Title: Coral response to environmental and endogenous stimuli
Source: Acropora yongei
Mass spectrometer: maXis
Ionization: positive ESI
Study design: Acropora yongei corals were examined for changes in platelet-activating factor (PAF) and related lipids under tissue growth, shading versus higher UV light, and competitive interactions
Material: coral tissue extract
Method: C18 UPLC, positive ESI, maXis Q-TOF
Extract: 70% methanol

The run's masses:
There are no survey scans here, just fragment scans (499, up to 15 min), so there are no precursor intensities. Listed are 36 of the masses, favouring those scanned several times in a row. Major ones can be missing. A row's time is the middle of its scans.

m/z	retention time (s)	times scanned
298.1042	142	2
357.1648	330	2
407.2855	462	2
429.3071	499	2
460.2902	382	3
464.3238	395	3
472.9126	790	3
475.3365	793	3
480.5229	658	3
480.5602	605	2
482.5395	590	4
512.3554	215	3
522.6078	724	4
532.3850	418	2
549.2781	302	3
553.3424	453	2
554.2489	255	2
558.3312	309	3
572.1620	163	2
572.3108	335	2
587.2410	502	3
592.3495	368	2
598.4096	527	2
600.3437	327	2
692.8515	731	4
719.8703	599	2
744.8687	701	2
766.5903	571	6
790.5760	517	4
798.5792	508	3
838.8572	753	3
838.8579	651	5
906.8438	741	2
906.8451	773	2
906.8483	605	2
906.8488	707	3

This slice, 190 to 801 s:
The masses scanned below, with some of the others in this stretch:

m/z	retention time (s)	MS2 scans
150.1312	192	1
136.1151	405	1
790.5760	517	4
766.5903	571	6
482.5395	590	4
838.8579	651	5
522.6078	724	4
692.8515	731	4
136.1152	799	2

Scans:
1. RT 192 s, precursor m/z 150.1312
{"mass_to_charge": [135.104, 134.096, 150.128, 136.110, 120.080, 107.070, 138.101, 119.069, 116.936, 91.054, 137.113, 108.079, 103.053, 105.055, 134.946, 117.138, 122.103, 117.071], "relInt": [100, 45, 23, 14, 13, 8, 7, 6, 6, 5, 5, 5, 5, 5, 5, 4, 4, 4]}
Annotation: Composition C10H16N+; not identified further. Confidence 0.92.
Assigned peaks:
- 150.128 precursor
- 136.110 C9H14N+ (CH2 lost)
- 134.096 C9H12N+ (CH4 lost)
- 120.080 C8H10N+ (C2H6 lost)
- 108.079 C7H10N+ (C3H6 lost)
- 91.054 C7H7+ (C3H9N lost)

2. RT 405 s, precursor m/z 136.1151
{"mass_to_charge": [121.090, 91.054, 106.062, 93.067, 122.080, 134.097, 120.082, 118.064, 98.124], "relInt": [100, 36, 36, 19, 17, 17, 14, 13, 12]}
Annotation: Composition C9H14N+; not identified further. Confidence 0.92.
Assigned peaks:
- 120.082 C8H10N+ (CH4 lost)
- 91.054 C7H7+ (C2H7N lost)

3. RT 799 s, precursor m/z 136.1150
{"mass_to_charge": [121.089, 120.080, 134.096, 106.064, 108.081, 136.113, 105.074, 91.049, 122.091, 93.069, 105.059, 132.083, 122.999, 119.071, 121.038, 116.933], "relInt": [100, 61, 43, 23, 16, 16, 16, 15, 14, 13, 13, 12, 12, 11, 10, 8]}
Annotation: Composition C9H14N+; not identified further. Confidence 0.92.
Assigned peaks:
- 136.113 precursor
- 120.080 C8H10N+ (CH4 lost)
- 108.081 C7H10N+ (C2H4 lost)
- 106.064 C7H8N+ (C2H6 lost)
- 93.069 C7H9+ (C2H5N lost)

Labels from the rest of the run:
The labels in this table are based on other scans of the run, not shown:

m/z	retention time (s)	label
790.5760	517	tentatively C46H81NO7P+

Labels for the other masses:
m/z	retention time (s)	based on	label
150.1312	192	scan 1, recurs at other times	C10H16N+ (perhaps background, or a peak's tail)
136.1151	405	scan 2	C9H14N+
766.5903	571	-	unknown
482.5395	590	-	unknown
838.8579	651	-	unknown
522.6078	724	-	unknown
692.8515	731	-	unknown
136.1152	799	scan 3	C9H14N+